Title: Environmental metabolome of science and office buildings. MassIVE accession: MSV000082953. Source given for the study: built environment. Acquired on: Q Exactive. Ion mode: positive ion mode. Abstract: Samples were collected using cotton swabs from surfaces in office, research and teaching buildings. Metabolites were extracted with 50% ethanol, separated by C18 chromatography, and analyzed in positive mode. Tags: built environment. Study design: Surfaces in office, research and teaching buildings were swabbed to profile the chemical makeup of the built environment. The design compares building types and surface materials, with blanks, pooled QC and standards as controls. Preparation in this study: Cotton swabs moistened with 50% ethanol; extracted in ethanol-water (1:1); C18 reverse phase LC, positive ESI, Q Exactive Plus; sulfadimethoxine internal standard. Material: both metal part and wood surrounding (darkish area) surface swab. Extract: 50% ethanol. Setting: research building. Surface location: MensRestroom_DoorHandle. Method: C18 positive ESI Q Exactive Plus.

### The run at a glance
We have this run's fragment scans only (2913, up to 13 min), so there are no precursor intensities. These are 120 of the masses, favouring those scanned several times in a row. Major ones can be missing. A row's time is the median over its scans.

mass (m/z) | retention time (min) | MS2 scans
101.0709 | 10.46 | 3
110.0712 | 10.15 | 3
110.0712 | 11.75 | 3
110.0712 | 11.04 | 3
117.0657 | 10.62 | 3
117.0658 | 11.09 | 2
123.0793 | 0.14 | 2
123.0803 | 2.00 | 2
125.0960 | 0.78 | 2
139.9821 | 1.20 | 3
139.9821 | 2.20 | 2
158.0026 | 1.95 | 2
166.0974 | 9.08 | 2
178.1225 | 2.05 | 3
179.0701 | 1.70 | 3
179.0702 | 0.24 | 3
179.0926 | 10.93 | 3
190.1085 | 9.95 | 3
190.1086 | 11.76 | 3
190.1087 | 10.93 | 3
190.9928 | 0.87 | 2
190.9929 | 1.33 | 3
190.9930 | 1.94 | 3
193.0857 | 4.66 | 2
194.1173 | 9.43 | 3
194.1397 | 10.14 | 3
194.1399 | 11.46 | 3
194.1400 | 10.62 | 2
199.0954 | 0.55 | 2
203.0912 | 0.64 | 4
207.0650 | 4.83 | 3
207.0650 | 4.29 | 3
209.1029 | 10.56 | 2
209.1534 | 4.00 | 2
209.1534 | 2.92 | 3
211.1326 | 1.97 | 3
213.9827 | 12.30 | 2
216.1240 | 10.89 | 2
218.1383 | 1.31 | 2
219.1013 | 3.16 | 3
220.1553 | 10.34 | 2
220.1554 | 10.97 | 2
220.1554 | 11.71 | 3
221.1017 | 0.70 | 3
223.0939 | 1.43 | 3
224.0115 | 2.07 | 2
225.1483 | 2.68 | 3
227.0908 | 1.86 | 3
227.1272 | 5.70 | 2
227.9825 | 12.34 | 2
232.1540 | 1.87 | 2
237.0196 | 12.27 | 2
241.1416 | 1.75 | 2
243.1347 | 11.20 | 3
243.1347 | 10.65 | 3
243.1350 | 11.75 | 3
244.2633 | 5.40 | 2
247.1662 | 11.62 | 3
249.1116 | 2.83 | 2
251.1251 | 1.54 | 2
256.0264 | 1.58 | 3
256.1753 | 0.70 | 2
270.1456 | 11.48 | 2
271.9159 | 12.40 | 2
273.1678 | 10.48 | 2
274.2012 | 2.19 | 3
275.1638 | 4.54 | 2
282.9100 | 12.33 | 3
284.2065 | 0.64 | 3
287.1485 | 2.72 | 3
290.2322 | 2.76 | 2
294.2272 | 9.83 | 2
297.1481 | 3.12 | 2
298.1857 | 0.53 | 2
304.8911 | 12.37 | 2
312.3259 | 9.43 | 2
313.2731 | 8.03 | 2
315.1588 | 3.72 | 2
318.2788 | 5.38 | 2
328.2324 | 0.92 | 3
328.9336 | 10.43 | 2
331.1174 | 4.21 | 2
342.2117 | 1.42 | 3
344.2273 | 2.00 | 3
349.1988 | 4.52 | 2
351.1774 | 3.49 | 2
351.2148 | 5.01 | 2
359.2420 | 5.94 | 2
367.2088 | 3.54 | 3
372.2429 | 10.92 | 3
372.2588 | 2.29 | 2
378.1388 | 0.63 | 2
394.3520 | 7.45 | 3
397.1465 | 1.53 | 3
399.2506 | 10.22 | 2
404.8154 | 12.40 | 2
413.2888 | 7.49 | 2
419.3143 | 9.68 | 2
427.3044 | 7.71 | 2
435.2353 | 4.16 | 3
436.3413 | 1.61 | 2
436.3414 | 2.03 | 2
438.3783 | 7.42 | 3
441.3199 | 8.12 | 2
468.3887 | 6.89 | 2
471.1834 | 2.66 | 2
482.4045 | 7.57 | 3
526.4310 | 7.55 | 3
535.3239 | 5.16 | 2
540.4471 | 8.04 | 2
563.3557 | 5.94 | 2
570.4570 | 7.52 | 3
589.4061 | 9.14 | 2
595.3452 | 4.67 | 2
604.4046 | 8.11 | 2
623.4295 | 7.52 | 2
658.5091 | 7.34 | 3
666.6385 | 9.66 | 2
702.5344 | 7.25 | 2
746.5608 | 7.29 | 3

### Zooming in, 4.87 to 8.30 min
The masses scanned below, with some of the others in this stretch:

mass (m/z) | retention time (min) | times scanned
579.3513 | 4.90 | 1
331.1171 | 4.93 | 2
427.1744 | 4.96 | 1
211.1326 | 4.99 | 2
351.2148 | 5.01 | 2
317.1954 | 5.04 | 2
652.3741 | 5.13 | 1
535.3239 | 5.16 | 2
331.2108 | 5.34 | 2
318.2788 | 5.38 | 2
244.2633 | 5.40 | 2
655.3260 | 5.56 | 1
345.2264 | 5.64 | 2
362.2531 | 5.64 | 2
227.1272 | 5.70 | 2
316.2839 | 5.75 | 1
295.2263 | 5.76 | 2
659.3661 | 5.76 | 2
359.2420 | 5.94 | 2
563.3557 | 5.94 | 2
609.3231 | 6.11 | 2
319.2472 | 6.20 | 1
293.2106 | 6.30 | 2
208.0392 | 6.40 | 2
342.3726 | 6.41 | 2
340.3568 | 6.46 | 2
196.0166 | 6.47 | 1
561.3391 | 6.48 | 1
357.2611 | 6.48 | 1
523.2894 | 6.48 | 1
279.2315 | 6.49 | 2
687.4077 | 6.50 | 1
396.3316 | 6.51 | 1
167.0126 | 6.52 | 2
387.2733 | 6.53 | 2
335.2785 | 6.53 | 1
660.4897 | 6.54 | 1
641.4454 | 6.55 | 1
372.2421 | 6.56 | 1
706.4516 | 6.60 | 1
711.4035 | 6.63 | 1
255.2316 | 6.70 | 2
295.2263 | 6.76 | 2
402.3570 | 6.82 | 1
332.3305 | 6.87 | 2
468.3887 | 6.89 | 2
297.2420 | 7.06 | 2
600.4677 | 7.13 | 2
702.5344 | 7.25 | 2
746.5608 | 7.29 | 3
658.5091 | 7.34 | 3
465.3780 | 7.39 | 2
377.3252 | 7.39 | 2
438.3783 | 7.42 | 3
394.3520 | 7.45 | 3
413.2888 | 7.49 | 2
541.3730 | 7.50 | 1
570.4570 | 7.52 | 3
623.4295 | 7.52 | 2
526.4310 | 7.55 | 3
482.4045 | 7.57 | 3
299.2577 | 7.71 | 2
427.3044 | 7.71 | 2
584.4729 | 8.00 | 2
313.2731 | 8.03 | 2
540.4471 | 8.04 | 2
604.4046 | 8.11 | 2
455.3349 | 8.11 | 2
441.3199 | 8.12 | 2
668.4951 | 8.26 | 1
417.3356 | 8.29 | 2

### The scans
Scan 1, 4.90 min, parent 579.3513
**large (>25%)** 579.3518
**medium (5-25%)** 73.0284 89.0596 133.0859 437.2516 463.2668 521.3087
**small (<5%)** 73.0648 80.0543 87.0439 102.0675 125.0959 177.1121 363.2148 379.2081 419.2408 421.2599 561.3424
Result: Formula only (level 4): ion C32H51O9+; adduct uncertain.
Peak formulas, by exact mass: m/z 579.3518 precursor; m/z 561.3424 C32H49O8+ (H2O lost); m/z 521.3087 C29H45O8+ (C3H6O lost); m/z 463.2668 C26H39O7+ (C6H12O2 lost); m/z 437.2516 C24H37O7+ (C8H14O2 lost); m/z 419.2408 C24H35O6+ (C8H16O3 lost); m/z 363.2148 C21H31O5+; m/z 125.0959 C8H13O+; m/z 87.0439 C4H7O2+; m/z 73.0648 C4H9O+; m/z 73.0284 C3H5O2+

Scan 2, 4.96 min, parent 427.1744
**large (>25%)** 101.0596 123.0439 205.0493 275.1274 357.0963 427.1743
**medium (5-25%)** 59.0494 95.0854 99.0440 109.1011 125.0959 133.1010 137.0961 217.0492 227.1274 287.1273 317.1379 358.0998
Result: Best formula C24H26O7 as [M+H]+; not identified further.
Peak formulas, by exact mass: m/z 427.1743 precursor; m/z 357.0963 C19H17O7+ (C5H10 lost); m/z 317.1379 C18H21O5+ (C6H6O2 lost); m/z 287.1273 C17H19O4+ (C7H8O3 lost); m/z 275.1274 C16H19O4+ (C8H8O3 lost); m/z 227.1274 C12H19O4+; m/z 217.0492 C12H9O4+; m/z 205.0493 C11H9O4+; m/z 137.0961 C9H13O+; m/z 133.1010 C10H13+; m/z 125.0959 C8H13O+; m/z 123.0439 C7H7O2+; m/z 109.1011 C8H13+; m/z 101.0596 C5H9O2+; m/z 99.0440 C5H7O2+; m/z 95.0854 C7H11+; m/z 59.0494 C3H7O+

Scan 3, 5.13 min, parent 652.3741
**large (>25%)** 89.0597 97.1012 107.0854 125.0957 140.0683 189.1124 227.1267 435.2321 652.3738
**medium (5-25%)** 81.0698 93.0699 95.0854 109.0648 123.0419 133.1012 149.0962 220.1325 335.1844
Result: Low-mass fragments fit 149.0962 C10H13O+, 133.1012 C10H13+, 125.0957 C8H13O+, 109.0648 C7H9O+, 107.0854 C8H11+, 97.1012 C7H13+, 95.0854 C7H11+, 93.0699 C7H9+, 89.0597 C4H9O2+, 81.0698 C6H9+. Possible markers: 89.0597 (polyethylene glycol unit).

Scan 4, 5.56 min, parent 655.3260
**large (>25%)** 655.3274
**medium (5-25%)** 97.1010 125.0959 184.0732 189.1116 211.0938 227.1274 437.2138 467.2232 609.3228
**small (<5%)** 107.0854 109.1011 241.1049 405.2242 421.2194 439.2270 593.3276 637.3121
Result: C31H41F2N10O4+ fits the precursor's mass; [M+H]+ of C31H40F2N10O4. Structure not assigned.
Peak formulas, by exact mass: m/z 655.3274 precursor; m/z 609.3228 C30H39F2N10O2+ (CH2O2 lost); m/z 593.3276 C30H39F2N10O+ (CH2O3 lost); m/z 227.1274 C12H19O4+; m/z 189.1116 C9H17O4+; m/z 125.0959 C8H13O+; m/z 109.1011 C8H13+; m/z 107.0854 C8H11+; m/z 97.1010 C7H13+

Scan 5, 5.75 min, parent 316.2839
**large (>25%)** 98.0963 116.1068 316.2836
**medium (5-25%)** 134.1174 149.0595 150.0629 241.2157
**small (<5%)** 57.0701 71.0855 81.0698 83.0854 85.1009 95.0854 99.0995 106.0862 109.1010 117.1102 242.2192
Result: Composition C18H38NO3+; not identified further. Confidence 1.00. Class: Fatty Acyls.
Peak formulas, by exact mass: m/z 316.2836 precursor; m/z 241.2157 C15H29O2+ (C3H9NO lost); m/z 134.1174 C6H16NO2+ (C12H22O lost); m/z 116.1068 C6H14NO+; m/z 98.0963 C6H12N+; m/z 81.0698 C6H9+; m/z 71.0855 C5H11+; m/z 57.0701 C4H9+

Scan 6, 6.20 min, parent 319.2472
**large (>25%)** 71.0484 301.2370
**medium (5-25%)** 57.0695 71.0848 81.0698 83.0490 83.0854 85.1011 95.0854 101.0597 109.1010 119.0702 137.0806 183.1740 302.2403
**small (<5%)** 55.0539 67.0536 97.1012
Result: Likely formula C17H34O5 ([M+H]+, ion C17H35O5+). Confidence 0.99.
Peak formulas, by exact mass: m/z 301.2370 C17H33O4+ (H2O lost); m/z 183.1740 C12H23O+ (C5H12O4 lost); m/z 137.0806 C5H13O4+ (C12H22O lost); m/z 119.0702 C5H11O3+; m/z 109.1010 C8H13+; m/z 101.0597 C5H9O2+; m/z 95.0854 C7H11+; m/z 85.1011 C6H13+; m/z 83.0854 C6H11+; m/z 83.0490 C5H7O+; m/z 81.0698 C6H9+; m/z 71.0848 C5H11+; m/z 71.0484 C4H7O+; m/z 57.0695 C4H9+; m/z 55.0539 C4H7+
Possible structures for C17H34O5 [M+H]+ (probability): 0.33 [3-hydroxy-2,2-bis(hydroxymethyl)propyl] dodecanoate, CCCCCCCCCCCC(=O)OCC(CO)(CO)CO; 0.67 something else

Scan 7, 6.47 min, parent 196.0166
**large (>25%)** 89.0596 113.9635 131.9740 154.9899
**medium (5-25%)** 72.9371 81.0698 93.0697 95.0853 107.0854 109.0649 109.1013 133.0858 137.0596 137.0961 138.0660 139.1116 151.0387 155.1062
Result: Probably not a sample metabolite as such: iron adduct ion, FeC6H10N3O+. Confidence 0.60.

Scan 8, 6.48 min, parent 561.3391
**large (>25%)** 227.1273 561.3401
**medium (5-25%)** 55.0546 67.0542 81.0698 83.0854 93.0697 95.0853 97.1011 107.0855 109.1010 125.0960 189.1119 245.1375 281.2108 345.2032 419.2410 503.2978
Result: Tentative composition C30H50NaO8+. Confidence 0.56.
Peak formulas, by exact mass: m/z 561.3401 precursor; m/z 503.2978 C27H44NaO7+ (C3H6O lost); m/z 345.2032 C19H30NaO4+; m/z 281.2108 C17H29O3+; m/z 245.1375 C12H21O5+; m/z 227.1273 C12H19O4+; m/z 189.1119 C9H17O4+; m/z 125.0960 C8H13O+; m/z 109.1010 C8H13+; m/z 107.0855 C8H11+; m/z 97.1011 C7H13+; m/z 95.0853 C7H11+; m/z 93.0697 C7H9+; m/z 83.0854 C6H11+; m/z 81.0698 C6H9+; m/z 67.0542 C5H7+; m/z 55.0546 C4H7+

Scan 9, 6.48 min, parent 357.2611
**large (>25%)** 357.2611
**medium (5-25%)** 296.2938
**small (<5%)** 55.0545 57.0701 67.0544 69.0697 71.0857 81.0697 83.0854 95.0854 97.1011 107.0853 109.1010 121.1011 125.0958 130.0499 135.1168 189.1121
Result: Tentative composition C18H38NaO5+. Confidence 0.82.
Peak formulas, by exact mass: m/z 357.2611 precursor; m/z 189.1121 C9H17O4+; m/z 135.1168 C10H15+; m/z 125.0958 C8H13O+; m/z 121.1011 C9H13+; m/z 109.1010 C8H13+; m/z 107.0853 C8H11+; m/z 97.1011 C7H13+; m/z 95.0854 C7H11+; m/z 83.0854 C6H11+; m/z 81.0697 C6H9+; m/z 71.0857 C5H11+; m/z 69.0697 C5H9+; m/z 67.0544 C5H7+; m/z 57.0701 C4H9+; m/z 55.0545 C4H7+

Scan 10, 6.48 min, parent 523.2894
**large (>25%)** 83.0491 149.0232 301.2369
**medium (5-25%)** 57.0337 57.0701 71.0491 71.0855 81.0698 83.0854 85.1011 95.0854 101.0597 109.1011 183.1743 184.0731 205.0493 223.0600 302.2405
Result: Tentative composition C28H43O9+. Confidence 0.77.
Peak formulas, by exact mass: m/z 301.2369 C17H33O4+; m/z 223.0600 C11H11O5+; m/z 205.0493 C11H9O4+; m/z 183.1743 C12H23O+; m/z 149.0232 C8H5O3+; m/z 109.1011 C8H13+; m/z 101.0597 C5H9O2+; m/z 95.0854 C7H11+; m/z 85.1011 C6H13+; m/z 83.0854 C6H11+; m/z 83.0491 C5H7O+; m/z 81.0698 C6H9+; m/z 71.0855 C5H11+; m/z 71.0491 C4H7O+; m/z 57.0701 C4H9+; m/z 57.0337 C3H5O+

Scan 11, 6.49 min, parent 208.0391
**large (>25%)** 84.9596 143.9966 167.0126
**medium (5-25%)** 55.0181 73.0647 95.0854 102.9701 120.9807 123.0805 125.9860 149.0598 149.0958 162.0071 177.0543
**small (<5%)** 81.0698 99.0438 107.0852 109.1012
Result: Probably not a sample metabolite as such: calcium adduct ion, CaC7H10N3O2+. This scan alone may not settle the call. Confidence 0.79.

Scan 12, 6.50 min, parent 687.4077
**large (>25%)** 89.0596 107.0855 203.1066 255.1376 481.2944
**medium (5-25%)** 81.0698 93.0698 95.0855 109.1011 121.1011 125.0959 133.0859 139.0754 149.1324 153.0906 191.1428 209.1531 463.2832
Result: Tentative composition C35H55N6O8+. This spectrum alone may not be enough to confirm it. Confidence 0.61.
Peak formulas, by exact mass: m/z 481.2944 C30H41O5+; m/z 463.2832 C30H39O4+; m/z 255.1376 C17H19O2+; m/z 209.1531 C13H21O2+; m/z 203.1066 C13H15O2+; m/z 191.1428 C13H19O+; m/z 153.0906 C9H13O2+; m/z 149.1324 C11H17+; m/z 139.0754 C8H11O2+; m/z 125.0959 C8H13O+; m/z 121.1011 C9H13+; m/z 109.1011 C8H13+; m/z 107.0855 C8H11+; m/z 95.0855 C7H11+; m/z 93.0698 C7H9+; m/z 81.0698 C6H9+

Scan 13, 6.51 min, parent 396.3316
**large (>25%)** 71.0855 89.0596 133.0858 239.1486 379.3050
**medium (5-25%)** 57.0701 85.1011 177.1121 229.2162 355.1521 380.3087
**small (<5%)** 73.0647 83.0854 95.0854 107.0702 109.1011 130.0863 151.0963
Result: [M+NH4]+ of C20H42O6; a weak lead is 2-[2-[2-[2-(2-decoxyethoxy)ethoxy]ethoxy]ethoxy]ethanol, CCCCCCCCCCOCCOCCOCCOCCOCCO or something close to it. Confidence 0.52. Class: Organooxygen compounds.
Peak formulas, by exact mass: m/z 379.3050 C20H43O6+ (NH3 lost); m/z 239.1486 C10H23O6+ (C10H23N lost); m/z 177.1121 C8H17O4+; m/z 151.0963 C6H15O4+; m/z 133.0858 C6H13O3+; m/z 89.0596 C4H9O2+; m/z 85.1011 C6H13+; m/z 83.0854 C6H11+; m/z 73.0647 C4H9O+; m/z 71.0855 C5H11+; m/z 57.0701 C4H9+

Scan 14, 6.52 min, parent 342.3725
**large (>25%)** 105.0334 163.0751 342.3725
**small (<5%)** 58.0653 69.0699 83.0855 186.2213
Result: Likely formula C22H48NO ([M]+, ion C22H48NO+).

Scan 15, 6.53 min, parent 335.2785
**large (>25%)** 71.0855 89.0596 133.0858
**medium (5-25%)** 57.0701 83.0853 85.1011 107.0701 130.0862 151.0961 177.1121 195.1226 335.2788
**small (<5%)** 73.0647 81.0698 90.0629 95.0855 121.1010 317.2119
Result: [M+H]+ of C18H38O5; a weak lead is 2-[2-[2-(2-decoxyethoxy)ethoxy]ethoxy]ethanol, CCCCCCCCCCOCCOCCOCCOCCO or something close to it. Confidence 0.69.
Peak formulas, by exact mass: m/z 335.2788 precursor; m/z 195.1226 C8H19O5+ (C10H20 lost); m/z 151.0961 C6H15O4+ (C12H24O lost); m/z 107.0701 C4H11O3+; m/z 85.1011 C6H13+; m/z 83.0853 C6H11+; m/z 71.0855 C5H11+; m/z 57.0701 C4H9+

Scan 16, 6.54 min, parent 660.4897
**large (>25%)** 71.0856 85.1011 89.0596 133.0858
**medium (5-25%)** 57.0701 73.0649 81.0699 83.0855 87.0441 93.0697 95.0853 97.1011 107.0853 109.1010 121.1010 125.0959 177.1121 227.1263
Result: [M+NH4]+ of C32H66O12; a weak lead is CCCCCCCCCCOCCOCCOCCOCCOCCOCCOCCOCCOCCOCCOCCO or something close to it. Confidence 0.51. Class: Organooxygen compounds.
Peak formulas, by exact mass: m/z 177.1121 C8H17O4+; m/z 133.0858 C6H13O3+; m/z 125.0959 C8H13O+; m/z 121.1010 C9H13+; m/z 109.1010 C8H13+; m/z 107.0853 C8H11+; m/z 97.1011 C7H13+; m/z 95.0853 C7H11+; m/z 93.0697 C7H9+; m/z 89.0596 C4H9O2+; m/z 87.0441 C4H7O2+; m/z 85.1011 C6H13+; m/z 83.0855 C6H11+; m/z 81.0699 C6H9+; m/z 73.0649 C4H9O+; m/z 71.0856 C5H11+; m/z 57.0701 C4H9+
Possible structures for C32H66O12 [M+NH4]+ (probability): 0.37 CCCCCCCCCCOCCOCCOCCOCCOCCOCCOCCOCCOCCOCCOCCO; 0.63 something else

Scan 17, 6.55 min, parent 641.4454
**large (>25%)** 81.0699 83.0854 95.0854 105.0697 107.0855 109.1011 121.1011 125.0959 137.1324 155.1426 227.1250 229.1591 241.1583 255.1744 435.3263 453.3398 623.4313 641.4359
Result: Low-mass fragments fit 155.1426 C10H19O+, 137.1324 C10H17+, 125.0959 C8H13O+, 121.1011 C9H13+, 109.1011 C8H13+, 107.0855 C8H11+, 105.0697 C8H9+, 95.0854 C7H11+, 83.0854 C6H11+, 81.0699 C6H9+.

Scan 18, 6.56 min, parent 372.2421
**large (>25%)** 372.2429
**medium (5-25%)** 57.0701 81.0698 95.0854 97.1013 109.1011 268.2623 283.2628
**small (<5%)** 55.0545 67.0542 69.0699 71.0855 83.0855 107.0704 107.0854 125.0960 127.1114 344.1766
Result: Low-mass fragments fit 127.1114 C8H15O+, 125.0960 C8H13O+, 109.1011 C8H13+, 107.0854 C8H11+, 107.0704 C4H11O3+, 97.1013 C7H13+, 95.0854 C7H11+, 83.0855 C6H11+, 81.0698 C6H9+, 71.0855 C5H11+, 69.0699 C5H9+, 67.0542 C5H7+, 57.0701 C4H9+, 55.0545 C4H7+.

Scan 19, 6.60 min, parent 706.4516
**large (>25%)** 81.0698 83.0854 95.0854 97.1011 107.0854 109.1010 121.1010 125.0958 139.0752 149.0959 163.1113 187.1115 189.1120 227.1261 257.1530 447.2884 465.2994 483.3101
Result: Low-mass fragments fit 163.1113 C11H15O+, 149.0959 C10H13O+, 125.0958 C8H13O+, 121.1010 C9H13+, 109.1010 C8H13+, 107.0854 C8H11+, 97.1011 C7H13+, 95.0854 C7H11+, 83.0854 C6H11+, 81.0698 C6H9+.

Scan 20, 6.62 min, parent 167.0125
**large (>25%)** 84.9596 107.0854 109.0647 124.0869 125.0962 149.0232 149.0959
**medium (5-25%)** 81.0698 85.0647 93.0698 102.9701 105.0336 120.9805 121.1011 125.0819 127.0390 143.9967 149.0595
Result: Probably not a sample metabolite as such: calcium adduct ion, CaC5H7N2O2+. This scan alone may not settle the call. Confidence 0.87.

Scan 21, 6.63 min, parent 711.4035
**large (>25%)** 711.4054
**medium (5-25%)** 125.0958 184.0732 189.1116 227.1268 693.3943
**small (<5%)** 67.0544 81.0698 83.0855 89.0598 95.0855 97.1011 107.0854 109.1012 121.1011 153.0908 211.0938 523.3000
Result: Mass differences fit H2O to 693.3943. Low-mass fragments fit 125.0958 C8H13O+, 121.1011 C9H13+, 109.1012 C8H13+, 107.0854 C8H11+, 97.1011 C7H13+, 95.0855 C7H11+, 89.0598 C4H9O2+, 83.0855 C6H11+, 81.0698 C6H9+, 67.0544 C5H7+. Possible markers: 89.0598 (polyethylene glycol unit). Formula candidates: C36H59N2O12+ 0.10.

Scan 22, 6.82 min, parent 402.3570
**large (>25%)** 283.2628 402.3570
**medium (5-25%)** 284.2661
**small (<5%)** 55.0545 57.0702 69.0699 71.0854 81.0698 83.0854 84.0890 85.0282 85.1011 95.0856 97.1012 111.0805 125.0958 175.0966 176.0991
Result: Composition C23H48NO4+; not identified further. Confidence 0.99.
Peak formulas, by exact mass: m/z 402.3570 precursor; m/z 283.2628 C18H35O2+ (C5H13NO2 lost)
Possible structures for C23H48NO4 [M]+ (probability): 0.37 2-hexadecanoyloxyethyl-bis(2-hydroxyethyl)-methylazanium, CCCCCCCCCCCCCCCC(=O)OCC[N+](C)(CCO)CCO; 0.63 something else

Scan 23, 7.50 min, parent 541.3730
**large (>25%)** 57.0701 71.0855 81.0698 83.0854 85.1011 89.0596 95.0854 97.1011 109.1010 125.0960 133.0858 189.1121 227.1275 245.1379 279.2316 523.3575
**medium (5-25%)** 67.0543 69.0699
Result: Tentative composition C30H53O8+. Another ion of the same compound would help confirm this. Confidence 0.50.
Peak formulas, by exact mass: m/z 279.2316 C18H31O2+; m/z 245.1379 C12H21O5+; m/z 227.1275 C12H19O4+; m/z 189.1121 C9H17O4+; m/z 125.0960 C8H13O+; m/z 109.1010 C8H13+; m/z 97.1011 C7H13+; m/z 95.0854 C7H11+; m/z 85.1011 C6H13+; m/z 83.0854 C6H11+; m/z 81.0698 C6H9+; m/z 71.0855 C5H11+; m/z 69.0699 C5H9+; m/z 67.0543 C5H7+; m/z 57.0701 C4H9+

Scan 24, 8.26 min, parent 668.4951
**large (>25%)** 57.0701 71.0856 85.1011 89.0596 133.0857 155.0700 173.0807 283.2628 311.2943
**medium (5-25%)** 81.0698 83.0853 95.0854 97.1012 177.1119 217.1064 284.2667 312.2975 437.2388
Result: Tentative composition C34H70NO11+. This spectrum alone may not be enough to confirm it. Confidence 0.57.
Peak formulas, by exact mass: m/z 311.2943 C20H39O2+; m/z 283.2628 C18H35O2+; m/z 217.1064 C10H17O5+; m/z 177.1119 C8H17O4+; m/z 173.0807 C8H13O4+; m/z 155.0700 C8H11O3+; m/z 133.0857 C6H13O3+; m/z 97.1012 C7H13+; m/z 95.0854 C7H11+; m/z 89.0596 C4H9O2+; m/z 85.1011 C6H13+; m/z 83.0853 C6H11+; m/z 81.0698 C6H9+; m/z 71.0856 C5H11+; m/z 57.0701 C4H9+

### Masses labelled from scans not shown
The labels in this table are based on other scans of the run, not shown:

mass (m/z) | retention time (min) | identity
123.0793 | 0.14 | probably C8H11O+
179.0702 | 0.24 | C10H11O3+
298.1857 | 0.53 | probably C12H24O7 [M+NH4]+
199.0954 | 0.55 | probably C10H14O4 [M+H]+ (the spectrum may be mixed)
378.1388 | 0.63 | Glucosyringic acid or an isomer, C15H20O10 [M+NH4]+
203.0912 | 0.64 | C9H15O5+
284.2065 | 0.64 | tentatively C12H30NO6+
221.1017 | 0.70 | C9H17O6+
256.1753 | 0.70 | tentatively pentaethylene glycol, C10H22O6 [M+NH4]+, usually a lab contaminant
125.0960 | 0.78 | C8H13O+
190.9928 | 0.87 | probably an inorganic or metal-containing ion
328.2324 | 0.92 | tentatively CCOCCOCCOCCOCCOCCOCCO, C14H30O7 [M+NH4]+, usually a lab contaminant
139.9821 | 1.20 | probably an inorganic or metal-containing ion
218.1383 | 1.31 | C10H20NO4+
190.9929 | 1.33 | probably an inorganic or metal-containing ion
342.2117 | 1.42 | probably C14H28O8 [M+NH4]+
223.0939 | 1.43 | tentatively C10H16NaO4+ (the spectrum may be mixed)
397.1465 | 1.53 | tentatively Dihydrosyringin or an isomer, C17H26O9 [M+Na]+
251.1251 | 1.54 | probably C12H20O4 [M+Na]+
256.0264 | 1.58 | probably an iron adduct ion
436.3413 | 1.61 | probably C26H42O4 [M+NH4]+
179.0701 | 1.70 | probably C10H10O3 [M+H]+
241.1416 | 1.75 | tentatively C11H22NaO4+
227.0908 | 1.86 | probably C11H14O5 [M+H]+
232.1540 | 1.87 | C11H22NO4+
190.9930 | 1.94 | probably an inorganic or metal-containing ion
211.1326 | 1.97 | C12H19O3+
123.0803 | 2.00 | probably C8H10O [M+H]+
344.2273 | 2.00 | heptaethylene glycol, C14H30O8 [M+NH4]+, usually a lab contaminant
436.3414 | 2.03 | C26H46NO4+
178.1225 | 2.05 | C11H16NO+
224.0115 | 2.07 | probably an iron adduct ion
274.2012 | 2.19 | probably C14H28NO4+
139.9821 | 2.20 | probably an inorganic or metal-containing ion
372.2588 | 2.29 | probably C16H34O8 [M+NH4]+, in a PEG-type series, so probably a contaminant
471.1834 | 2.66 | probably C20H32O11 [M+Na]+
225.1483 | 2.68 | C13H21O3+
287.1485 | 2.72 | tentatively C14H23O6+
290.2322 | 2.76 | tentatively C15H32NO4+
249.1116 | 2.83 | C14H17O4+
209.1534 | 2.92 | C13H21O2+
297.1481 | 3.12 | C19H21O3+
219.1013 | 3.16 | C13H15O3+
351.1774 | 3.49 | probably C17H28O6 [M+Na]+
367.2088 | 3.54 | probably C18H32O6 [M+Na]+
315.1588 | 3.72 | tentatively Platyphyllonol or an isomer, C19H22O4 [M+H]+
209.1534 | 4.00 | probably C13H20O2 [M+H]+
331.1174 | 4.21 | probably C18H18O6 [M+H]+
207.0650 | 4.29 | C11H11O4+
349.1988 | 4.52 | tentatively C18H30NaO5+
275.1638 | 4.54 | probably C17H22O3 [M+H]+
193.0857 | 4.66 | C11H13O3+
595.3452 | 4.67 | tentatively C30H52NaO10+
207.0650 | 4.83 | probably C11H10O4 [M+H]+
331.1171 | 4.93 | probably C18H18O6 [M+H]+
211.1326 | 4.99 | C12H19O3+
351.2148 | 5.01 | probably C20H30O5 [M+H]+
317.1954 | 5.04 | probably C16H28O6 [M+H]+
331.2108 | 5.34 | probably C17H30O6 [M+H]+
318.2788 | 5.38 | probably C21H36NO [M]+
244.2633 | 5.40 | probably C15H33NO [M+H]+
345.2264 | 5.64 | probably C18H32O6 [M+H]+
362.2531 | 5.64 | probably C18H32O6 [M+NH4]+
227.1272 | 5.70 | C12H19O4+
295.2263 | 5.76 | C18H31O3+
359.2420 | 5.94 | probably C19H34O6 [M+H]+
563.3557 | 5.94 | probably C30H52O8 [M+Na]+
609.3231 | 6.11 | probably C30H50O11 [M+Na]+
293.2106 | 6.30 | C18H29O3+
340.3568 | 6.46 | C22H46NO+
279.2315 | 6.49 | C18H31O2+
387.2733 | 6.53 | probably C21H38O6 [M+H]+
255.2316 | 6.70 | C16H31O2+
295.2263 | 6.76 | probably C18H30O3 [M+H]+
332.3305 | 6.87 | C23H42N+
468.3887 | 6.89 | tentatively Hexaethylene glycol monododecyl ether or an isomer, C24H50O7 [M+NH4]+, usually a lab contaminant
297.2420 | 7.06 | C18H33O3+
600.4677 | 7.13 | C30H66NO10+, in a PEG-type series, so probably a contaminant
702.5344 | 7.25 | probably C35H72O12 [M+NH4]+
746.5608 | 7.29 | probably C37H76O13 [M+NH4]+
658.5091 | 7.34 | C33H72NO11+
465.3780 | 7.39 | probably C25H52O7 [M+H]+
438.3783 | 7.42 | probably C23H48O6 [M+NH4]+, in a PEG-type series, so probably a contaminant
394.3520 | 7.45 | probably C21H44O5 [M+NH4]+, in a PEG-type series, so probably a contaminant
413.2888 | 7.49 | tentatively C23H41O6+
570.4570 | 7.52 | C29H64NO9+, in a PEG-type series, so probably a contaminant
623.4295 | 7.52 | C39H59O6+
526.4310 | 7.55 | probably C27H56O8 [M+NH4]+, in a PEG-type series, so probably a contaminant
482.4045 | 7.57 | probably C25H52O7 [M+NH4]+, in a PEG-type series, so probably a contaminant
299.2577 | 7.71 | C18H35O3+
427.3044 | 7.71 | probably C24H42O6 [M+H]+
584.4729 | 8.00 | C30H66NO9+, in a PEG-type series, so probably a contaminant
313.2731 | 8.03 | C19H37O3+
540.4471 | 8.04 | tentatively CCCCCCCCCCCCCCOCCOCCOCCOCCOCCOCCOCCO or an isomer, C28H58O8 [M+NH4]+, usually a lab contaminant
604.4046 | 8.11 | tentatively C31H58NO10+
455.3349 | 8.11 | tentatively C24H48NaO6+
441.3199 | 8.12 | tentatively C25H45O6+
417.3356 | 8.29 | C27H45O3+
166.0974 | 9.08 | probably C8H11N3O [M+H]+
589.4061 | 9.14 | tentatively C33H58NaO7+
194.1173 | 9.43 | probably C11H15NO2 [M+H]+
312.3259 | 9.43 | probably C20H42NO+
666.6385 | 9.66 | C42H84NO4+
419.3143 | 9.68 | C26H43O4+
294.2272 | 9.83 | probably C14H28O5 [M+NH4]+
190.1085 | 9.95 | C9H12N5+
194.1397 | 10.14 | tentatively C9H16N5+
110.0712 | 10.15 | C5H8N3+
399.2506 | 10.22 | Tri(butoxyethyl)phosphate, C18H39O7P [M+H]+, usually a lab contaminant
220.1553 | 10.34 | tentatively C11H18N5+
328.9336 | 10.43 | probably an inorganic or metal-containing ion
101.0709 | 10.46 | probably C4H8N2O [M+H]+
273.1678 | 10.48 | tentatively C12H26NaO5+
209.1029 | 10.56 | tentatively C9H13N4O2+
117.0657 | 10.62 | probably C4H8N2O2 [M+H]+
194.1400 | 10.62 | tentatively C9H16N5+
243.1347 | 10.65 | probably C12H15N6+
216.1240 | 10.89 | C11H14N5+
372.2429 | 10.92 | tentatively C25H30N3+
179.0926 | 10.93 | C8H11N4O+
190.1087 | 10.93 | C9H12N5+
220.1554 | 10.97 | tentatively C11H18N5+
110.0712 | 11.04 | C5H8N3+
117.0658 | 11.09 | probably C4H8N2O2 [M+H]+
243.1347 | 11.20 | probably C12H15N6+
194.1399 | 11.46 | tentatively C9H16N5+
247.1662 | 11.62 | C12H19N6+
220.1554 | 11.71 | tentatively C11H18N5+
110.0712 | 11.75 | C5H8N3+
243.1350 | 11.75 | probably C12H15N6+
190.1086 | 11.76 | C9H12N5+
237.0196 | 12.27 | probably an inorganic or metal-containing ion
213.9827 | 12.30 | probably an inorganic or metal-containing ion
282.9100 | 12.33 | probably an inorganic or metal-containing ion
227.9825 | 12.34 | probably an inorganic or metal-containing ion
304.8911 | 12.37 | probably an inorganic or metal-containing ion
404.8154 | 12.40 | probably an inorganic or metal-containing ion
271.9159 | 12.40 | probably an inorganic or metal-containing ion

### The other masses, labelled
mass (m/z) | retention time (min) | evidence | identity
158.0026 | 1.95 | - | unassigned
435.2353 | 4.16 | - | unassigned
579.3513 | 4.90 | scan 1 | C32H51O9+
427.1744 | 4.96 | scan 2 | probably C24H26O7 [M+H]+
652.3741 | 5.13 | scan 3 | unassigned
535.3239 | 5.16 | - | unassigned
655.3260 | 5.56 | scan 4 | probably C31H40F2N10O4 [M+H]+
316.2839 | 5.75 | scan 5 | C18H38NO3+
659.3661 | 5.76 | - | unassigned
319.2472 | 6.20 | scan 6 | probably C17H34O5 [M+H]+
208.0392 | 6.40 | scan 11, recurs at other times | probably a calcium adduct ion (perhaps background, or a peak's tail)
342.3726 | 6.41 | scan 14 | probably C22H48NO [M]+
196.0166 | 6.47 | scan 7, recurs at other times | probably an iron adduct ion (perhaps background, or a peak's tail)
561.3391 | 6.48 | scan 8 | tentatively C30H50NaO8+
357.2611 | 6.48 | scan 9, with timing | probably [M+Na]+ of the molecule that gives 335.2785 (C18H38O5), usually a lab contaminant
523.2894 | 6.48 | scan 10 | tentatively C28H43O9+
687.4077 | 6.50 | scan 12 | tentatively C35H55N6O8+
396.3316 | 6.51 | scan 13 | tentatively 2-[2-[2-[2-(2-decoxyethoxy)ethoxy]ethoxy]ethoxy]ethanol or an isomer, C20H42O6 [M+NH4]+, usually a lab contaminant
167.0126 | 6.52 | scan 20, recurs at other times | probably a calcium adduct ion (perhaps background, or a peak's tail)
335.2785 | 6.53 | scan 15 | tentatively 2-[2-[2-(2-decoxyethoxy)ethoxy]ethoxy]ethanol or an isomer, C18H38O5 [M+H]+, usually a lab contaminant
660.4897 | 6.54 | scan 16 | tentatively CCCCCCCCCCOCCOCCOCCOCCOCCOCCOCCOCCOCCOCCOCCO or an isomer, C32H66O12 [M+NH4]+, usually a lab contaminant
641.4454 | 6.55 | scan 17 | unassigned
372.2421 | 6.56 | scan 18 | unassigned
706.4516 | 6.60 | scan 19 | unassigned
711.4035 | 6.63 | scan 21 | unassigned
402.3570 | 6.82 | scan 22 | C23H48NO4+
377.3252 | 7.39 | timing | probably [M+H]+ of the molecule that gives 394.3520 (C21H44O5), in a PEG-type series, so probably a contaminant
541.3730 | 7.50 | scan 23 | tentatively C30H53O8+
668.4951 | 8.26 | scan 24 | tentatively C34H70NO11+
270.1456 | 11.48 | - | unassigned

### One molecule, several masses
- At 6.53 min, 2 masses probably come from one molecule, tentatively 2-[2-[2-(2-decoxyethoxy)ethoxy]ethoxy]ethanol or an isomer (C18H38O5), usually a lab contaminant: 335.2785 [M+H]+ and 357.2611 [M+Na]+.
- At 7.45 min, 2 masses probably come from one molecule, C21H44O5, in a PEG-type series, so probably a contaminant: 394.3520 [M+NH4]+ and 377.3252 [M+H]+.